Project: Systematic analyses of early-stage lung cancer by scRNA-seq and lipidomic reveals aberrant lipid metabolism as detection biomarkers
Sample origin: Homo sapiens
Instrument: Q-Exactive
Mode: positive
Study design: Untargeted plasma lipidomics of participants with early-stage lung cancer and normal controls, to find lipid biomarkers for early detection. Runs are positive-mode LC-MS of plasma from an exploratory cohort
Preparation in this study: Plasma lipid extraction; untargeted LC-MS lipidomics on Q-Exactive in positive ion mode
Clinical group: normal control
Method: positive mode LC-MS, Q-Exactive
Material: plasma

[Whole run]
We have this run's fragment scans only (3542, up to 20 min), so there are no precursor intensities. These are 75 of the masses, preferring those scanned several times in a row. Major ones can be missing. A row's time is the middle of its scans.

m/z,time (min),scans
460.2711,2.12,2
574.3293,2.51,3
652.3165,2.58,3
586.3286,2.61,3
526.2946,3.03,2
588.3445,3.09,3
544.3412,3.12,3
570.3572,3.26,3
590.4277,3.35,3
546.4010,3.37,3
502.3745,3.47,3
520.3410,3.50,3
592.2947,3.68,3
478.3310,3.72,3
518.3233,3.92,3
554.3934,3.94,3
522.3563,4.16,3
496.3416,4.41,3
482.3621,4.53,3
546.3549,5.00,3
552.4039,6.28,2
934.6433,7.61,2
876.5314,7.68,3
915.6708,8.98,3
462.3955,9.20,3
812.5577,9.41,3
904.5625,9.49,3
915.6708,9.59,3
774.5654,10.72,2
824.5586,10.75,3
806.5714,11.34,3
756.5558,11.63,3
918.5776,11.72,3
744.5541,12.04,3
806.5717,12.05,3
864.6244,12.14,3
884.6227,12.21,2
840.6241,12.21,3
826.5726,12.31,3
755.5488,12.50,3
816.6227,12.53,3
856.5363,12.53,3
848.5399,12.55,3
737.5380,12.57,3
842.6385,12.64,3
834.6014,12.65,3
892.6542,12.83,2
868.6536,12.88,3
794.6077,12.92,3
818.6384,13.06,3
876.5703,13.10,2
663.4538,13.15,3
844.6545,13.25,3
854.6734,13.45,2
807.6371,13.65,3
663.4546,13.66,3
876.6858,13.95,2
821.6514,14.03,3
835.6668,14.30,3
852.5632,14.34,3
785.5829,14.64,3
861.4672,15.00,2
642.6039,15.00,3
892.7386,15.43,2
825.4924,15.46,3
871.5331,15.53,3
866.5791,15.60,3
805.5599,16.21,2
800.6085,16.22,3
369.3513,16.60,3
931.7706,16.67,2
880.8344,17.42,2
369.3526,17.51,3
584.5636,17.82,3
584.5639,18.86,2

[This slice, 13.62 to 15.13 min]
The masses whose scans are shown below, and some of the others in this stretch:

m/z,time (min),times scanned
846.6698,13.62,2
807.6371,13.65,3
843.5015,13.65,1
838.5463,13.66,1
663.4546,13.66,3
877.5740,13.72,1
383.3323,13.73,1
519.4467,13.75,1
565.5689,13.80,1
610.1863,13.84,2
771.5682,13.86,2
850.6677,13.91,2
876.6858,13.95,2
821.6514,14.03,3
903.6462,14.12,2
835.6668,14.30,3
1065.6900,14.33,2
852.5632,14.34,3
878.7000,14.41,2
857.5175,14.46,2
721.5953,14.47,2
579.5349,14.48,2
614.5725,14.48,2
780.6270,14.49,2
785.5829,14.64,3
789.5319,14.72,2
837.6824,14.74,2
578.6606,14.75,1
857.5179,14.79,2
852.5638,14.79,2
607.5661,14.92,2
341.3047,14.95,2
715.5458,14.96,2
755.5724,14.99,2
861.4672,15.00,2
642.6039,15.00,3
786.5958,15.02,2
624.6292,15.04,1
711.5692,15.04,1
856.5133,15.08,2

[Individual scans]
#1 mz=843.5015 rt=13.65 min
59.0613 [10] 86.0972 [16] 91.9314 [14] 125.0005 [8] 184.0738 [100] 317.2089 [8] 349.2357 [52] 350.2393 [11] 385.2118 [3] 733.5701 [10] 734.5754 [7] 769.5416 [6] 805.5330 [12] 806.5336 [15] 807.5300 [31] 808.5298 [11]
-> Losses from the precursor: HCl to 807.5300. Fragments with one fitting formula: 86.0972 C5H12N+, 59.0613 C2H7N2+.

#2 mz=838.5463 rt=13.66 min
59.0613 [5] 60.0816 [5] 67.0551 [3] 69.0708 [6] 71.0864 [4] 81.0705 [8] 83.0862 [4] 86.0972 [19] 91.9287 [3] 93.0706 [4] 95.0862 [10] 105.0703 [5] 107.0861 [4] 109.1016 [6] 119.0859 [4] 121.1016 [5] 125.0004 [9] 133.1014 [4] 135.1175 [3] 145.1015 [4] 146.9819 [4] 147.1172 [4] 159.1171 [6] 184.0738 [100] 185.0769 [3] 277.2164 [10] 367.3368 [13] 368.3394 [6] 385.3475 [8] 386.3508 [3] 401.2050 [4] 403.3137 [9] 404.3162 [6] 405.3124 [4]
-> Fragments with one fitting formula: 121.1016 C9H13+, 109.1016 C8H13+, 105.0703 C8H9+, 95.0862 C7H11+, 86.0972 C5H12N+, 81.0705 C6H9+, 69.0708 C5H9+.

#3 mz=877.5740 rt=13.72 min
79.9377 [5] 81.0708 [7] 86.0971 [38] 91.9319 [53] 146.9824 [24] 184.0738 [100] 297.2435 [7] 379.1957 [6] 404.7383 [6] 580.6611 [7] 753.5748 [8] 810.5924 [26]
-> Fragments with one fitting formula: 86.0971 C5H12N+, 81.0708 C6H9+.

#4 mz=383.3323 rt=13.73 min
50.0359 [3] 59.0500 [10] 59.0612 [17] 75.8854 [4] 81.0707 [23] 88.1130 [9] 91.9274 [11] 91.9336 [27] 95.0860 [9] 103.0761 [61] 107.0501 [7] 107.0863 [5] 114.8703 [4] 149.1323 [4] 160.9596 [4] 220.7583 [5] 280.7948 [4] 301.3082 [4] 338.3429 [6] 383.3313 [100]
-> Best ion formula, uncertain: C27H43O+. This spectrum alone may not be enough to confirm it.

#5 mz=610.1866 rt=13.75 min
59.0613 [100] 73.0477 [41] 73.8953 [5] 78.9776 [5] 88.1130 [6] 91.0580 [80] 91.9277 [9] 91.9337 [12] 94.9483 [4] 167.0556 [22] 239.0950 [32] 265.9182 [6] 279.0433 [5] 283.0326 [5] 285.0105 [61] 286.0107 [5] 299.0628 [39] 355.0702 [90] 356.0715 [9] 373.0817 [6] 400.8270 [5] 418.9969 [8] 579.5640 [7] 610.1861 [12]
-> Reads as siloxane background ion.

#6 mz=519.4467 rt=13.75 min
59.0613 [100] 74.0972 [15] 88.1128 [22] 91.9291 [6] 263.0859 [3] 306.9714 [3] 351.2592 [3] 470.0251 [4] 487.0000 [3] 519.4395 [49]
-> Fragments with one fitting formula: 88.1128 C5H14N+, 74.0972 C4H12N+, 59.0613 C2H7N2+.

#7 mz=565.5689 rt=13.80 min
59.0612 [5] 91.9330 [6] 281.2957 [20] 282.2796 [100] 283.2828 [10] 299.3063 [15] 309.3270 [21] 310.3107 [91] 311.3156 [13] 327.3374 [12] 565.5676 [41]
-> Likely N-[2-(hexadecanoylamino)ethyl]octadecanamide, CCCCCCCCCCCCCCCCCC(=O)NCCNC(=O)CCCCCCCCCCCCCCC or a close isomer (C36H72N2O2, [M+H]+). Likely class: Fatty Acyls.
Assigned peaks: 565.5676: C36H73N2O2+ precursor | 327.3374: C20H43N2O+ | 310.3107: C20H40NO+ | 309.3270: C20H41N2+ | 299.3063: C18H39N2O+ | 282.2796: C18H36NO+ | 281.2957: C18H37N2+ | 59.0612: C2H7N2+

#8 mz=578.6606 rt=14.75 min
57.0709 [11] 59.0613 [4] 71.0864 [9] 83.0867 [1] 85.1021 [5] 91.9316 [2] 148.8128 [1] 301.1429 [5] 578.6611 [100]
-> Composition C40H84N+; not identified further. Likely class: Organonitrogen compounds.
Assigned peaks: 578.6611: C40H84N+ precursor | 85.1021: C6H13+ | 83.0867: C6H11+ | 71.0864: C5H11+ | 57.0709: C4H9+

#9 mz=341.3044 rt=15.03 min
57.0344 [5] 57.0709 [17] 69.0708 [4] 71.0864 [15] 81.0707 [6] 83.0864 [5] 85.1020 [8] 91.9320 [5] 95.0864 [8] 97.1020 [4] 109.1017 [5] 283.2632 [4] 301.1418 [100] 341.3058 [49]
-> Composition C21H41O3+; not identified further. May be an in-source fragment. Much of the strong signal is not assigned to this ion.

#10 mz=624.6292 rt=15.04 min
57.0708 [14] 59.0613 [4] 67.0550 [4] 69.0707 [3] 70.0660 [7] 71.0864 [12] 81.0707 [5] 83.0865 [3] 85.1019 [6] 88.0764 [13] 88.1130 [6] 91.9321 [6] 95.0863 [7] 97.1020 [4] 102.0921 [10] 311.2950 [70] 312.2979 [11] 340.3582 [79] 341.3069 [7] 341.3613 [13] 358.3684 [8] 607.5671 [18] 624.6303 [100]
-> Tentatively 2-[2-hydroxyethyl(octadecyl)amino]ethyl octadecanoate, CCCCCCCCCCCCCCCCCCN(CCO)CCOC(=O)CCCCCCCCCCCCCCCCC or a related isomer (C40H81NO3, [M+H]+). Likely class: Fatty Acyls.
Assigned peaks: 624.6303: C40H82NO3+ precursor | 358.3684: C22H48NO2+ | 341.3069: C21H41O3+ | 340.3582: C22H46NO+ | 311.2950: C20H39O2+ | 102.0921: C5H12NO+ | 97.1020: C7H13+ | 95.0863: C7H11+ | 88.1130: C5H14N+ | 88.0764: C4H10NO+ | 85.1019: C6H13+ | 83.0865: C6H11+ | 81.0707: C6H9+ | 71.0864: C5H11+ | 70.0660: C4H8N+ | 69.0707: C5H9+ | 67.0550: C5H7+ | 57.0708: C4H9+

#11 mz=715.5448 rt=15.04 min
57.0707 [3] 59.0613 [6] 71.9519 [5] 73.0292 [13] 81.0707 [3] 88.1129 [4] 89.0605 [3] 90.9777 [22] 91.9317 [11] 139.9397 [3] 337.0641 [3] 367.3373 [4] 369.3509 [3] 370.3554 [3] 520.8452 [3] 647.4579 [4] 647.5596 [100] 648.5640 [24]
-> Fragments with one fitting formula: 73.0292 C3H5O2+, 59.0613 C2H7N2+.

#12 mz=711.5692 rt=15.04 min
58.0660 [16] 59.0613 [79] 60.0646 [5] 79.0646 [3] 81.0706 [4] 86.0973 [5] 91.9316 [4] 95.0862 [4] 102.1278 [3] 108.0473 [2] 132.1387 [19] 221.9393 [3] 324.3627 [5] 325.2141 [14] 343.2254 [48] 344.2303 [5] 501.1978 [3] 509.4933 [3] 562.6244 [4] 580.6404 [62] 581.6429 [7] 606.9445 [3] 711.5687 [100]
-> Best ion formula, uncertain: C47H76NaO3+. Much of the strong signal is not assigned to this ion.

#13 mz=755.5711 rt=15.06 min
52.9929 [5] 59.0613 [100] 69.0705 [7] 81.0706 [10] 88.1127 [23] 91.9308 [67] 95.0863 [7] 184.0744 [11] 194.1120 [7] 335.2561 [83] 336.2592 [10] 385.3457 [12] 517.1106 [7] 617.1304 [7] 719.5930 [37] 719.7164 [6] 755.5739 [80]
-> Fragments with one fitting formula: 95.0863 C7H11+, 88.1127 C5H14N+, 81.0706 C6H9+, 69.0705 C5H9+, 59.0613 C2H7N2+.

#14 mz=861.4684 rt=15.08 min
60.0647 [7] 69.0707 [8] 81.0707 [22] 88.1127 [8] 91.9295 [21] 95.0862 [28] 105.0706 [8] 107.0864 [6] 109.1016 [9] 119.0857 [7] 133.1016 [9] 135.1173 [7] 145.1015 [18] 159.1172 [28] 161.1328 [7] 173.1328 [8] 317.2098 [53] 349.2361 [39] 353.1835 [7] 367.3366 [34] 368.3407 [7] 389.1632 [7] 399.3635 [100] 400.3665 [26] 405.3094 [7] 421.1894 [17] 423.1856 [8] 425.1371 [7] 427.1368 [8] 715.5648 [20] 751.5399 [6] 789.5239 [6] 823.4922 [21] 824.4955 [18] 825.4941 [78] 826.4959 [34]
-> Losses from the precursor: HCl to 825.4941. Fragments with one fitting formula: 159.1172 C12H15+, 145.1015 C11H13+, 135.1173 C10H15+, 133.1016 C10H13+, 119.0857 C9H11+, 109.1016 C8H13+, 107.0864 C8H11+, 105.0706 C8H9+, 95.0862 C7H11+, 88.1127 C5H14N+, 81.0707 C6H9+, 69.0707 C5H9+.

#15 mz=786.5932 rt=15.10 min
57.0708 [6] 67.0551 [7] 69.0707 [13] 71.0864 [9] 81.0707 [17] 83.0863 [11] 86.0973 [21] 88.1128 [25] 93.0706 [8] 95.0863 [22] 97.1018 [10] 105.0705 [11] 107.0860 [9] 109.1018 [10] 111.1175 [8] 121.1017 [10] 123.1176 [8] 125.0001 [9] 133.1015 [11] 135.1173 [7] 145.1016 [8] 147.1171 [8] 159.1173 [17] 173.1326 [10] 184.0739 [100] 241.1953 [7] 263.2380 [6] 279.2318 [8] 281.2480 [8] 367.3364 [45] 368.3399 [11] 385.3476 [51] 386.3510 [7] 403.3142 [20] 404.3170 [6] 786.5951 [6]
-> Fragments with one fitting formula: 159.1173 C12H15+, 147.1171 C11H15+, 145.1016 C11H13+, 135.1173 C10H15+, 133.1015 C10H13+, 123.1176 C9H15+, 121.1017 C9H13+, 111.1175 C8H15+, 109.1018 C8H13+, 107.0860 C8H11+, 105.0705 C8H9+, 97.1018 C7H13+, 95.0863 C7H11+, 93.0706 C7H9+, 88.1128 C5H14N+, 86.0973 C5H12N+, 83.0863 C6H11+, 81.0707 C6H9+, 71.0864 C5H11+, 69.0707 C5H9+, 67.0551 C5H7+, 57.0708 C4H9+.

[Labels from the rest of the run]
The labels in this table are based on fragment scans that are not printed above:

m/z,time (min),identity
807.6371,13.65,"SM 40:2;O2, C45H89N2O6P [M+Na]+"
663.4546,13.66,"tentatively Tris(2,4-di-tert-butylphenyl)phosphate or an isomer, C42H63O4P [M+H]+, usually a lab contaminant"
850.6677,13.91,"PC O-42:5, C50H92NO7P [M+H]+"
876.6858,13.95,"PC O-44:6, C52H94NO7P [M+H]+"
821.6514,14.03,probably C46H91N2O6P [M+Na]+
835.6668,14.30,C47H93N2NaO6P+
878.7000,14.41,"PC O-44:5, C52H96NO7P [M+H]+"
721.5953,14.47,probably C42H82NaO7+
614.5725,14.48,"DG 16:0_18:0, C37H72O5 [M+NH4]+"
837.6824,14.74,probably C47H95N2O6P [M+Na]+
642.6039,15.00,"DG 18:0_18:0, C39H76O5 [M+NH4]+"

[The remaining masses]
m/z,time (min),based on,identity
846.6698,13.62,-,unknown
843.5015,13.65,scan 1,unknown
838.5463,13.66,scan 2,unknown
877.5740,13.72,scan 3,unknown
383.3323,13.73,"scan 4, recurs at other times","tentatively C27H43O+ (perhaps background, or a peak's tail)"
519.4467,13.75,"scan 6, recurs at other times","unknown (perhaps background, or a peak's tail)"
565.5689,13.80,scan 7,"likely N-[2-(hexadecanoylamino)ethyl]octadecanamide or an isomer, C36H72N2O2 [M+H]+, usually a lab contaminant"
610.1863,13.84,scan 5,probably a siloxane background ion
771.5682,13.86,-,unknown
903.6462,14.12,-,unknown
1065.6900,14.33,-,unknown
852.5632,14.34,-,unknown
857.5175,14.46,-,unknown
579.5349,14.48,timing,probably [M+H-H2O]+ of the molecule that gives 614.5725 (DG 16:0_18:0)
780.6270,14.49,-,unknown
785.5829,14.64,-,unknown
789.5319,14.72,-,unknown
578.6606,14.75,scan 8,C40H84N+
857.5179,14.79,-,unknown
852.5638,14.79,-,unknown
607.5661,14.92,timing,probably [M+H-H2O]+ of the molecule that gives 642.6039 (DG 18:0_18:0)
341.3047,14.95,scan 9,probably C21H41O3+ (the spectrum may be mixed)
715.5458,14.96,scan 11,unknown
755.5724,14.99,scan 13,unknown
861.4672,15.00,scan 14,unknown
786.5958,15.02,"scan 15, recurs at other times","unknown (perhaps background, or a peak's tail)"
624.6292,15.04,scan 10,"tentatively 2-[2-hydroxyethyl(octadecyl)amino]ethyl octadecanoate or an isomer, C40H81NO3 [M+H]+, usually a lab contaminant"
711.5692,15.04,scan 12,tentatively C47H76NaO3+ (the spectrum may be mixed)
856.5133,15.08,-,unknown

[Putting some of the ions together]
- At 14.48 min, 2 masses probably come from one molecule, DG 16:0_18:0 (C37H72O5): 614.5725 [M+NH4]+ and 579.5349 [M+H-H2O]+.
- At 15.00 min, 2 masses probably come from one molecule, DG 18:0_18:0 (C39H76O5): 642.6039 [M+NH4]+ and 607.5661 [M+H-H2O]+.